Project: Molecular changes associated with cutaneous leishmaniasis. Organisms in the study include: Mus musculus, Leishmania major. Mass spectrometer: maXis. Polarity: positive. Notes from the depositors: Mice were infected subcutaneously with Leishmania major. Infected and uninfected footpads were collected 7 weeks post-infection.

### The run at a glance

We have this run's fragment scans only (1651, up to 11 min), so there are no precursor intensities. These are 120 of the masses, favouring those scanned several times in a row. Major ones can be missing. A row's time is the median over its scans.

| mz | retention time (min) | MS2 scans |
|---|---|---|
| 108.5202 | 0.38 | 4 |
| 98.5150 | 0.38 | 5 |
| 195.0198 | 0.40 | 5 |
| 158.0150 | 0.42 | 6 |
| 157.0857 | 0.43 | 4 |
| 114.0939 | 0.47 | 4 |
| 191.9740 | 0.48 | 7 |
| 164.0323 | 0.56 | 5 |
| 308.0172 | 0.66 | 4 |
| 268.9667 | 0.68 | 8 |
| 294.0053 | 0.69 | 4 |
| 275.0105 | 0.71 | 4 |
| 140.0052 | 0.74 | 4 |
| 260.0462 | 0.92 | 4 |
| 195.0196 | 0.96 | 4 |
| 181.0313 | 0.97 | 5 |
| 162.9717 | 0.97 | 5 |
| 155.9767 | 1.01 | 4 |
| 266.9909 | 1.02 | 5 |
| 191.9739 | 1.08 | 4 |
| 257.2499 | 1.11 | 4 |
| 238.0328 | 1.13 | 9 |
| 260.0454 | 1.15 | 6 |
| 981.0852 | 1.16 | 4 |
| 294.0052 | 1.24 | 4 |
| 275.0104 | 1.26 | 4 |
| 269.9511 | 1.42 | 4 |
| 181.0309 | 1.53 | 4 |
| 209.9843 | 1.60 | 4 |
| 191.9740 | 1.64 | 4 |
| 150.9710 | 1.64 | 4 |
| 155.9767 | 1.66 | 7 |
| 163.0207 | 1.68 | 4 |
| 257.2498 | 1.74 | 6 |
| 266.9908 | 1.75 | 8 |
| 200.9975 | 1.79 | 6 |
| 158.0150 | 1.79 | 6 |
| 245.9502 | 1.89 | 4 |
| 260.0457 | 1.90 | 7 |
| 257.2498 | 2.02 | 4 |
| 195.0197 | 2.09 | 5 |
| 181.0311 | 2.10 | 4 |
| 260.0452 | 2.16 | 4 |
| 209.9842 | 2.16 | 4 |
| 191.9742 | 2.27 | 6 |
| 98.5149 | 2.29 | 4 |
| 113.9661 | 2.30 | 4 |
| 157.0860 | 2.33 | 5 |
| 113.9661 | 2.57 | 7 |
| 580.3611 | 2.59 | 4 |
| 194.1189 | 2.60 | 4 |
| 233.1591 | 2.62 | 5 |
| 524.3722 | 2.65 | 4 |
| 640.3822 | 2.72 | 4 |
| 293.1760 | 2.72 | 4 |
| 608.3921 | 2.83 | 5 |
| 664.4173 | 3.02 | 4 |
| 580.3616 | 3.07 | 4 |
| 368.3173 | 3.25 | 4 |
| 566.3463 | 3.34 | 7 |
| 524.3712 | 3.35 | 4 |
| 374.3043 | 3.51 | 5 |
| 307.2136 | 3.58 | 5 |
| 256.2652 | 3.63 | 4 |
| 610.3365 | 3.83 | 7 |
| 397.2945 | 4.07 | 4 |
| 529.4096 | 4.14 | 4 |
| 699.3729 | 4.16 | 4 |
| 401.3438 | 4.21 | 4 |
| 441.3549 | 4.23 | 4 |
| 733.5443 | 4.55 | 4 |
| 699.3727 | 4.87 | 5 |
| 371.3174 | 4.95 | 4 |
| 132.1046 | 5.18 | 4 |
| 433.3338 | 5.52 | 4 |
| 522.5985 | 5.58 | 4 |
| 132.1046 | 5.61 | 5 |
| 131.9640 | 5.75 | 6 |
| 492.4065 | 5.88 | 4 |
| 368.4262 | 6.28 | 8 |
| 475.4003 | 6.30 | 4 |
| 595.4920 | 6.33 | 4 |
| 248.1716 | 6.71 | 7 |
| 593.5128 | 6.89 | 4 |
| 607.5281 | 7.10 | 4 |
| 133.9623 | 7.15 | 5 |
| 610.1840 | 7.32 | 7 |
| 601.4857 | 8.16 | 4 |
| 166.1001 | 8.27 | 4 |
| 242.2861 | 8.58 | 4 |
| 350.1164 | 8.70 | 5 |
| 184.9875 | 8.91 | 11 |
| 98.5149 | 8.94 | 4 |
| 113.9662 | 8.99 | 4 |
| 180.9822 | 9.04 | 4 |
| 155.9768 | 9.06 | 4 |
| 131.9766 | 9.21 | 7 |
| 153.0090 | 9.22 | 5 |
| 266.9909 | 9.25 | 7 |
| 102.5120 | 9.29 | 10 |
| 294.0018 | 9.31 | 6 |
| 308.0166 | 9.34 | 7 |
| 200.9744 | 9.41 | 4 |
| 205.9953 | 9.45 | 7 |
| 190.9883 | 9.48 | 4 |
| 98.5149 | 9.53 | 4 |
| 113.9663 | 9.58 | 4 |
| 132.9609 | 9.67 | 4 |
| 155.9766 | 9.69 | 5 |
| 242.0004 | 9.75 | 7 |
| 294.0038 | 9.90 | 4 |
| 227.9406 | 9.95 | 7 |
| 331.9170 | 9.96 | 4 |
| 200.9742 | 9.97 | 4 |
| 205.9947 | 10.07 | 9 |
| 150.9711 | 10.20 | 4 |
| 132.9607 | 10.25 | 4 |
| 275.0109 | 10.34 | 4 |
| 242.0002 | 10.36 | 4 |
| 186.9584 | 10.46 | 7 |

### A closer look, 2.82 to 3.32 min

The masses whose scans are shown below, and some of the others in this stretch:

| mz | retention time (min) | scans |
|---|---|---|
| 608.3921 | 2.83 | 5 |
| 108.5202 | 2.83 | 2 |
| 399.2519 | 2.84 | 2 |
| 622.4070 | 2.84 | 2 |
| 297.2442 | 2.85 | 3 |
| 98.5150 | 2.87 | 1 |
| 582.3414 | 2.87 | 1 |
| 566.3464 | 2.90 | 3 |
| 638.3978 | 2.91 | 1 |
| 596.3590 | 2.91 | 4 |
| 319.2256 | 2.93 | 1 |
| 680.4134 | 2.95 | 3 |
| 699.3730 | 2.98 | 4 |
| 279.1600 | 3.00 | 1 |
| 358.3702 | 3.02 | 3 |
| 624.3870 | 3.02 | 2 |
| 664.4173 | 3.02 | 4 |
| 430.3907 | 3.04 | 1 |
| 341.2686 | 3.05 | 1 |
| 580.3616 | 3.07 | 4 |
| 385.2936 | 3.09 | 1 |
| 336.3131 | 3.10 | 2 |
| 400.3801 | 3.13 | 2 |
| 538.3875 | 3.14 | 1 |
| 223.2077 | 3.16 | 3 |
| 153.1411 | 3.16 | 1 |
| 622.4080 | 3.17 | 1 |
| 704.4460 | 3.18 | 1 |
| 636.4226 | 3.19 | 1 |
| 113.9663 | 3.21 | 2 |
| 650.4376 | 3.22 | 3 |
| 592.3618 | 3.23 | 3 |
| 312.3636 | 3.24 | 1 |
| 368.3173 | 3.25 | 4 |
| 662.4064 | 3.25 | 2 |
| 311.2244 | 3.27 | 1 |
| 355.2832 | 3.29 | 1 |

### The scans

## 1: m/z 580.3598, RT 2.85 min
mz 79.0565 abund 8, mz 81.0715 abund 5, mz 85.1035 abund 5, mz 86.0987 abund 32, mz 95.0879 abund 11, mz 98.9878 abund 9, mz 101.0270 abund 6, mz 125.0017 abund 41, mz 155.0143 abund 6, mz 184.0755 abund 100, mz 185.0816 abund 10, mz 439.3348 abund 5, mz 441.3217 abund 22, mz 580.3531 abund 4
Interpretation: Likely formula C28H54NO9P ([M+H]+, ion C28H55NO9P+). Confidence 0.82.

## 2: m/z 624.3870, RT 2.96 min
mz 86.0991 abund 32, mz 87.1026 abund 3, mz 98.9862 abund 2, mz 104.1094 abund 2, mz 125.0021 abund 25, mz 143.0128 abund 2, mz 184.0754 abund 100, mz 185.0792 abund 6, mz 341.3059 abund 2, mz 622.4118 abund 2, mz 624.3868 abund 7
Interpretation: A weak lead: PC 22:1;O2, C30H58NO10P, [M+H]+. Confidence 0.93.

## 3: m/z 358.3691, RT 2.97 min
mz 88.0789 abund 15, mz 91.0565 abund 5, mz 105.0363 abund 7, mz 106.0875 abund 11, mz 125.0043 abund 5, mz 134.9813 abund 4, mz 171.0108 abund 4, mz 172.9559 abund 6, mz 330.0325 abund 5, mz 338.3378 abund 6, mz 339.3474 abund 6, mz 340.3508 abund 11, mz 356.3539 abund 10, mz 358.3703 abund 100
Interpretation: Ion formula probably C22H48NO2+.

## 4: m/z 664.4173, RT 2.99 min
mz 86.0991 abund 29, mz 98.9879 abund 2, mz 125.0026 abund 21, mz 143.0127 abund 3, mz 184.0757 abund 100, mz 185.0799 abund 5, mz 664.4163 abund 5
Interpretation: Ion formula probably C33H63NO10P+.

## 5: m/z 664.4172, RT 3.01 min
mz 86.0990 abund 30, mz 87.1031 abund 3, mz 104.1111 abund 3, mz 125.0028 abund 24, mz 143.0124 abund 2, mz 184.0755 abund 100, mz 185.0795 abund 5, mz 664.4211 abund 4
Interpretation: Ion formula probably C33H63NO10P+.

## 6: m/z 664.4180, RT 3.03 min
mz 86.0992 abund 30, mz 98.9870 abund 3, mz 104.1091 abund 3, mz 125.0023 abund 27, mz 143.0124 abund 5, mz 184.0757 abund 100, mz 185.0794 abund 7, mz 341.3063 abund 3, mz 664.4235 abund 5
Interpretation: Ion formula probably C33H63NO10P+.

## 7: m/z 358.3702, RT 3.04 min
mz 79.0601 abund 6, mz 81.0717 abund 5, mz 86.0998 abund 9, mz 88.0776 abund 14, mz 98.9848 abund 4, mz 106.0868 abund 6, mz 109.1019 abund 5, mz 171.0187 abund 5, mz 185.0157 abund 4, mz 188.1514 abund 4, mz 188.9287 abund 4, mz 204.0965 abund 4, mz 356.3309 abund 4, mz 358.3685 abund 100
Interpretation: Formula: undetermined. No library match.

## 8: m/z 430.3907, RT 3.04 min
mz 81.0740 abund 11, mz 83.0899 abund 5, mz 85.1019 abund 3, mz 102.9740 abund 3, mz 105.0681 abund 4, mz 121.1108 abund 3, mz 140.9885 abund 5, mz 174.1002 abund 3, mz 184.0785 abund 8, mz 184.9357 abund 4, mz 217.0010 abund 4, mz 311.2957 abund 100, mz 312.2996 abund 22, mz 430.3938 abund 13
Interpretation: Ion formula probably C25H52NO4+. Confidence 0.54.

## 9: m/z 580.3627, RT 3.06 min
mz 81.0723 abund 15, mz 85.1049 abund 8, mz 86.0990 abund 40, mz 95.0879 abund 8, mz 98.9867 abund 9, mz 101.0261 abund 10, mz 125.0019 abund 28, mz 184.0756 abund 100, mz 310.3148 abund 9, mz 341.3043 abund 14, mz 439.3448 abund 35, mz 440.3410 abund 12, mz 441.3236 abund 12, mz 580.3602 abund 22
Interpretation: Precursor loses C2H8NO4P to 439.3448. Ion formula probably C28H55NO9P+. Confidence 0.81.

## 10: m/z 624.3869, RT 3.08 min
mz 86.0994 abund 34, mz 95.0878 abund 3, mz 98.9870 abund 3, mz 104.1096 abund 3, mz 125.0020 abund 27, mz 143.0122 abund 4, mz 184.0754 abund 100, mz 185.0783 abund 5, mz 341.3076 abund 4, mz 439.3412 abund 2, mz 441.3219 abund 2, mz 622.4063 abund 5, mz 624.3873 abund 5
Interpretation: A weak lead: PC 22:1;O2, C30H58NO10P, [M+H]+. Confidence 0.92.

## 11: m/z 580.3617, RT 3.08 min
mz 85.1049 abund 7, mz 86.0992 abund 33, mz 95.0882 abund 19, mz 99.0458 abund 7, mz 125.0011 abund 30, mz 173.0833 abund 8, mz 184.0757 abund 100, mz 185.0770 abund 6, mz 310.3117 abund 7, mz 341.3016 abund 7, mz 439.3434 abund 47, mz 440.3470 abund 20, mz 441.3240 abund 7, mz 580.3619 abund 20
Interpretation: Precursor loses C2H8NO4P to 439.3434. Ion formula probably C28H55NO9P+. Confidence 0.81.

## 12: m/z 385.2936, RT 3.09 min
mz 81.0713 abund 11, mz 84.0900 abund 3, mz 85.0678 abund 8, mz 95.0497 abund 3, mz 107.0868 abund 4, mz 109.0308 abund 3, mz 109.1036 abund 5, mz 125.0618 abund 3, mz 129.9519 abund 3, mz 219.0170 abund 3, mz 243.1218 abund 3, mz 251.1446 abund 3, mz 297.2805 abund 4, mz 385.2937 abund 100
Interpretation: Formula: undetermined. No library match.

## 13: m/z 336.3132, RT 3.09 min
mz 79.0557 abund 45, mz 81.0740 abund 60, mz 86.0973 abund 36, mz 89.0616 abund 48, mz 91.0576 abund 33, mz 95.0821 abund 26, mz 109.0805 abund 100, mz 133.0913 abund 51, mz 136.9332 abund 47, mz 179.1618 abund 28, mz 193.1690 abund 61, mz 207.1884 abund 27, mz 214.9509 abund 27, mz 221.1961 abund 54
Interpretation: Formula: undetermined. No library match.

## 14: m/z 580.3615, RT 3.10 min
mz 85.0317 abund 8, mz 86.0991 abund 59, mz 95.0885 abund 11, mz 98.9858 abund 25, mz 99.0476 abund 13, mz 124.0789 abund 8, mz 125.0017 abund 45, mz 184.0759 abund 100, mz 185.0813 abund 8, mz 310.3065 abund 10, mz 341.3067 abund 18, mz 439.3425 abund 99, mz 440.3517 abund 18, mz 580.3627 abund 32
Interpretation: Precursor loses C2H8NO4P to 439.3425. Ion formula probably C28H55NO9P+. Confidence 0.81.

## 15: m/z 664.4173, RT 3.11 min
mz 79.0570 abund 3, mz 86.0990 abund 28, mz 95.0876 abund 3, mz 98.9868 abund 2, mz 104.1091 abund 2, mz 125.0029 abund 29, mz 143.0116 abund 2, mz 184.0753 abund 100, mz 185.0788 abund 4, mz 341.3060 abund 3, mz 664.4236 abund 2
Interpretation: Ion formula probably C33H63NO10P+.

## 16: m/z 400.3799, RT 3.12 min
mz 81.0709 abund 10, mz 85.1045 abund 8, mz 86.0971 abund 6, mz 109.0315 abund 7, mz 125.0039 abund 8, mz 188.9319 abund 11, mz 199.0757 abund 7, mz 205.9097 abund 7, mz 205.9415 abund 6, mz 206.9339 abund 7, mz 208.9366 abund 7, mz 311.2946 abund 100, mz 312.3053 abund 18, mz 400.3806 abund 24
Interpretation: Ranked ion formulas (unconfirmed): C24H50NO3+, score 0.42. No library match.

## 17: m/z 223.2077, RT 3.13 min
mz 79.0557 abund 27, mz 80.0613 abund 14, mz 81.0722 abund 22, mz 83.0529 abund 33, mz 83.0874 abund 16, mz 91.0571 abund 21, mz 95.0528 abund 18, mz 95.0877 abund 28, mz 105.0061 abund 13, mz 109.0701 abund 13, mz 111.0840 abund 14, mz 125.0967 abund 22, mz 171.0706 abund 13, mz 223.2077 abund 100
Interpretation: Formula: undetermined. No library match.

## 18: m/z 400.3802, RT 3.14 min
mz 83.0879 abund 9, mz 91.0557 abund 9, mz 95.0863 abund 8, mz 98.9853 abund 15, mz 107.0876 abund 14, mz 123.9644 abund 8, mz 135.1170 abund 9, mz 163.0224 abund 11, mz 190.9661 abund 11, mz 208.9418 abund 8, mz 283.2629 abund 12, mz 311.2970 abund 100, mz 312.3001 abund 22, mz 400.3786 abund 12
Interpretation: Ranked ion formulas (unconfirmed): C24H50NO3+, score 0.51. If right, neutral C24H49NO3, [M+H]+. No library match.

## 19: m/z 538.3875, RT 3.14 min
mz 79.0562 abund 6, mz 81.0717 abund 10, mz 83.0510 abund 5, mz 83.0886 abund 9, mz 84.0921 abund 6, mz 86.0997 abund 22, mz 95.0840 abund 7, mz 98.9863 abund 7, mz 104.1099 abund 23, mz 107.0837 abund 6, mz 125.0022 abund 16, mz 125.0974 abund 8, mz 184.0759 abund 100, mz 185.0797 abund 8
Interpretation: Likely formula C27H56NO7P ([M+H]+, ion C27H57NO7P+). Confidence 0.96.

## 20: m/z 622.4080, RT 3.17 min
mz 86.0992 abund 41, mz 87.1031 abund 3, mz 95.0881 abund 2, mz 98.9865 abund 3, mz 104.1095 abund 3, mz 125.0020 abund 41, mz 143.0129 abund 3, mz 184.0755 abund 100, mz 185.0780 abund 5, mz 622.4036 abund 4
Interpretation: Likely formula C31H61NO9P ([M]+, ion C31H61NO9P+). Confidence 0.95.

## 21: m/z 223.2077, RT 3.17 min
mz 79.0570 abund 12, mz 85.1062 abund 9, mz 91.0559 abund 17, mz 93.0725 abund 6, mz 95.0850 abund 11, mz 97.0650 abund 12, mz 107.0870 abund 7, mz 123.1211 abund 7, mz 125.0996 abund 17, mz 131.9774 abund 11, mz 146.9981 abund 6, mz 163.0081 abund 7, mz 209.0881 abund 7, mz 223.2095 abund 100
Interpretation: Formula: undetermined. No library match.

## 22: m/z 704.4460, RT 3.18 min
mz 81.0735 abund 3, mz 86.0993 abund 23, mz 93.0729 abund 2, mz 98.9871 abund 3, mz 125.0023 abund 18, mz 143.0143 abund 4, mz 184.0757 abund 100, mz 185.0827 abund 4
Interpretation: A weak lead: PC 28:3;O2, C36H66NO10P, [M+H]+. Confidence 0.65.

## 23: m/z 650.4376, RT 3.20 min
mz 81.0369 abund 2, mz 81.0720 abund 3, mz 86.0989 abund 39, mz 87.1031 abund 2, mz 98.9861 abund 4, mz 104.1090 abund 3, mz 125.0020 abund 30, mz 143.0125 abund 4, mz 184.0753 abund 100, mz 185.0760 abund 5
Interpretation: A weak lead: PC 25:1;O, C33H65NO9P, [M]+. Confidence 0.70.

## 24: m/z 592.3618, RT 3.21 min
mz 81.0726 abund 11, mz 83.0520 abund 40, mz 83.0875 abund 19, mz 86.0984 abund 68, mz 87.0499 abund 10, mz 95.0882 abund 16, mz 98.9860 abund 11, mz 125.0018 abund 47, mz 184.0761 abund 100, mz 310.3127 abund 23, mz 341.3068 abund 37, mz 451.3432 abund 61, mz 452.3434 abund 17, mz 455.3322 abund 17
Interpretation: The ion is C29H55NO9P+. Confidence 0.93.

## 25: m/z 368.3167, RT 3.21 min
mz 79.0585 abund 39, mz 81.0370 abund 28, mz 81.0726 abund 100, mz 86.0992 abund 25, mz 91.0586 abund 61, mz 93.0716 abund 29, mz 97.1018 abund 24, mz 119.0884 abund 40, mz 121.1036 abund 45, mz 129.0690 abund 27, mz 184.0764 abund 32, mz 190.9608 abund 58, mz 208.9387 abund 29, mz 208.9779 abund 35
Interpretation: Formula: undetermined. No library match.

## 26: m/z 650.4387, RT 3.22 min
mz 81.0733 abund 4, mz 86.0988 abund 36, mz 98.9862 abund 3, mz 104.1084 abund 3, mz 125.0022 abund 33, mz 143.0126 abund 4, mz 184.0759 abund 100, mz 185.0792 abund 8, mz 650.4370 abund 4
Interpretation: A weak lead: PC 25:1;O, C33H65NO9P, [M]+. Confidence 0.69.

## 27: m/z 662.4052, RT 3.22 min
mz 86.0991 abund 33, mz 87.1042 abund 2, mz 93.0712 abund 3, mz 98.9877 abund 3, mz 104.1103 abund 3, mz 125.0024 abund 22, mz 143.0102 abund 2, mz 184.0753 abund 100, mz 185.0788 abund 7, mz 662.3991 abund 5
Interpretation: Ion formula probably C33H61NO10P+.

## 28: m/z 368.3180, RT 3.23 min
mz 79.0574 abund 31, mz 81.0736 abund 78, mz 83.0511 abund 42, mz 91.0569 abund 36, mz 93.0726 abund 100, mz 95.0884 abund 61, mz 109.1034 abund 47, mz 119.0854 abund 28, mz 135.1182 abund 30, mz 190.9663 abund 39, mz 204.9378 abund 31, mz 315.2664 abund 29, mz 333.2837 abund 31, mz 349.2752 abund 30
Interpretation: Precursor loses H2O + NH3 to 333.2837. Formula: undetermined. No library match.

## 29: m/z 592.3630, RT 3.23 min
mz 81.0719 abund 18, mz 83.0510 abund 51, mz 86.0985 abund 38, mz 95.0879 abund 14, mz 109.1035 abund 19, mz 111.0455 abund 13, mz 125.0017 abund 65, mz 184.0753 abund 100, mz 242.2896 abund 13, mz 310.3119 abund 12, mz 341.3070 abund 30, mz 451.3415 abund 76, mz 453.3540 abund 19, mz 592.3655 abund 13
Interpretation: The ion is C29H55NO9P+. Confidence 0.93. Class: Glycerophospholipids.

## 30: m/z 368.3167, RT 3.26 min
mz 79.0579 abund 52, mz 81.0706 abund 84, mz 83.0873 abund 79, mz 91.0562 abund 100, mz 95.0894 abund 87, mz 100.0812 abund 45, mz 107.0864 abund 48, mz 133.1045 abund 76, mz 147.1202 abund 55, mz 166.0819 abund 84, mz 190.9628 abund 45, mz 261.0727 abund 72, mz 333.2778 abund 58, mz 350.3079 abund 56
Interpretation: Precursor loses H2O to 350.3079, H2O + NH3 to 333.2778. Ion formula probably C22H42NO3+. Some main peaks are unassigned, so the spectrum may be mixed.

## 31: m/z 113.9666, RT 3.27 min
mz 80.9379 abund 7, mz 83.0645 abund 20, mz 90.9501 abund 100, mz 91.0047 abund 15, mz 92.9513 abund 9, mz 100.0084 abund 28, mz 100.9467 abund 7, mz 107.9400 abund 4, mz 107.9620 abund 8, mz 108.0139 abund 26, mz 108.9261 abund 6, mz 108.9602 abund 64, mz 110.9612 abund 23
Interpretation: Reads as inorganic or metal-containing ion. Confidence 0.80.

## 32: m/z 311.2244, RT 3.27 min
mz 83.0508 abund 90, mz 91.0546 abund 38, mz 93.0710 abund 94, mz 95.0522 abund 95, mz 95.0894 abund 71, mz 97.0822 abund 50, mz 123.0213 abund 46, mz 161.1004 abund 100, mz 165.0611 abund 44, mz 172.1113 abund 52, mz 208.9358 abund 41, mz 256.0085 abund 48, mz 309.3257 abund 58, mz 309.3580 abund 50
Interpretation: Formula: undetermined. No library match.

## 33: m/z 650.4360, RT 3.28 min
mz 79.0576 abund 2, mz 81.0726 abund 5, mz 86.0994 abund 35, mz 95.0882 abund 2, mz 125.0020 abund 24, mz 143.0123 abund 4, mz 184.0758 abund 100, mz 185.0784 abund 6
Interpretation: A weak lead: PC 25:1;O, C33H65NO9P, [M]+. Confidence 0.69.

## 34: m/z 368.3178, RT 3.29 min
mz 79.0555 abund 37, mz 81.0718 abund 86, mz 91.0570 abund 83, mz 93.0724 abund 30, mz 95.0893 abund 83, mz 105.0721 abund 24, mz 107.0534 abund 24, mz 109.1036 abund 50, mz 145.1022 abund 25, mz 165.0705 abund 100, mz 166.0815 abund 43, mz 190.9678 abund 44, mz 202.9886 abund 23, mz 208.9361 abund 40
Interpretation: Formula: undetermined. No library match.

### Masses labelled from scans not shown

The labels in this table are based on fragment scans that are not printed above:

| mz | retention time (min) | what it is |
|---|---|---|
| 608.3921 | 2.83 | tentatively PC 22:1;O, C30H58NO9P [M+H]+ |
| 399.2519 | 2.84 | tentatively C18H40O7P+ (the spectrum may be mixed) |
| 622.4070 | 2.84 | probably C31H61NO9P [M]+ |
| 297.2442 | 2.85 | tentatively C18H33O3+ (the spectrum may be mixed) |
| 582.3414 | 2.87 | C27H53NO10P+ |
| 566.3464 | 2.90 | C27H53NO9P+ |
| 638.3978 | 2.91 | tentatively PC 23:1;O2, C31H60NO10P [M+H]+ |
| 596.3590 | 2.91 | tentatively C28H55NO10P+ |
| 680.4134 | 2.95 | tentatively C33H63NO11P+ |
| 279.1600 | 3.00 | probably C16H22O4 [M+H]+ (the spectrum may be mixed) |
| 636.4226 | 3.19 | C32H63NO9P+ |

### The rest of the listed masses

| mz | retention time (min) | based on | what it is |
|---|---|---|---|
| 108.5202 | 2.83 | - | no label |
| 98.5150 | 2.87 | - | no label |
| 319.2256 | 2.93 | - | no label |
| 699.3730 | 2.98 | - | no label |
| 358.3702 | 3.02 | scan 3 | tentatively C22H48NO2+ |
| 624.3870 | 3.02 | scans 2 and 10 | tentatively PC 22:1;O2, C30H58NO10P [M+H]+ |
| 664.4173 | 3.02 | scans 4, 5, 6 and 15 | tentatively C33H63NO10P+ |
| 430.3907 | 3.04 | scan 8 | tentatively C25H52NO4+ |
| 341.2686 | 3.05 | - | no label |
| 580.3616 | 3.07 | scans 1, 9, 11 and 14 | probably C28H54NO9P [M+H]+ |
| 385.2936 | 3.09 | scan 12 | no label |
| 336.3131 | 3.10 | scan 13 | no label |
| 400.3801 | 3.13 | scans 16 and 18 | no label |
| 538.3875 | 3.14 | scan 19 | probably C27H56NO7P [M+H]+ |
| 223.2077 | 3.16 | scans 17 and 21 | no label |
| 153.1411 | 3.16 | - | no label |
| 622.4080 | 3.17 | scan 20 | probably C31H61NO9P [M]+ |
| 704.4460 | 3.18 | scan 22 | tentatively PC 28:3;O2, C36H66NO10P [M+H]+ |
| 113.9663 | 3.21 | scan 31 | probably an inorganic or metal-containing ion |
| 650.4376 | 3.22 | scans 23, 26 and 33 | tentatively PC 25:1;O, C33H65NO9P [M]+ |
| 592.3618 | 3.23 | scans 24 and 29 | C29H55NO9P+ |
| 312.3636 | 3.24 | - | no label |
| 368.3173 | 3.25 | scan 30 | tentatively C22H42NO3+ (the spectrum may be mixed) |
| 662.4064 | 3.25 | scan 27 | tentatively C33H61NO10P+ |
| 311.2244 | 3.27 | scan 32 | no label |
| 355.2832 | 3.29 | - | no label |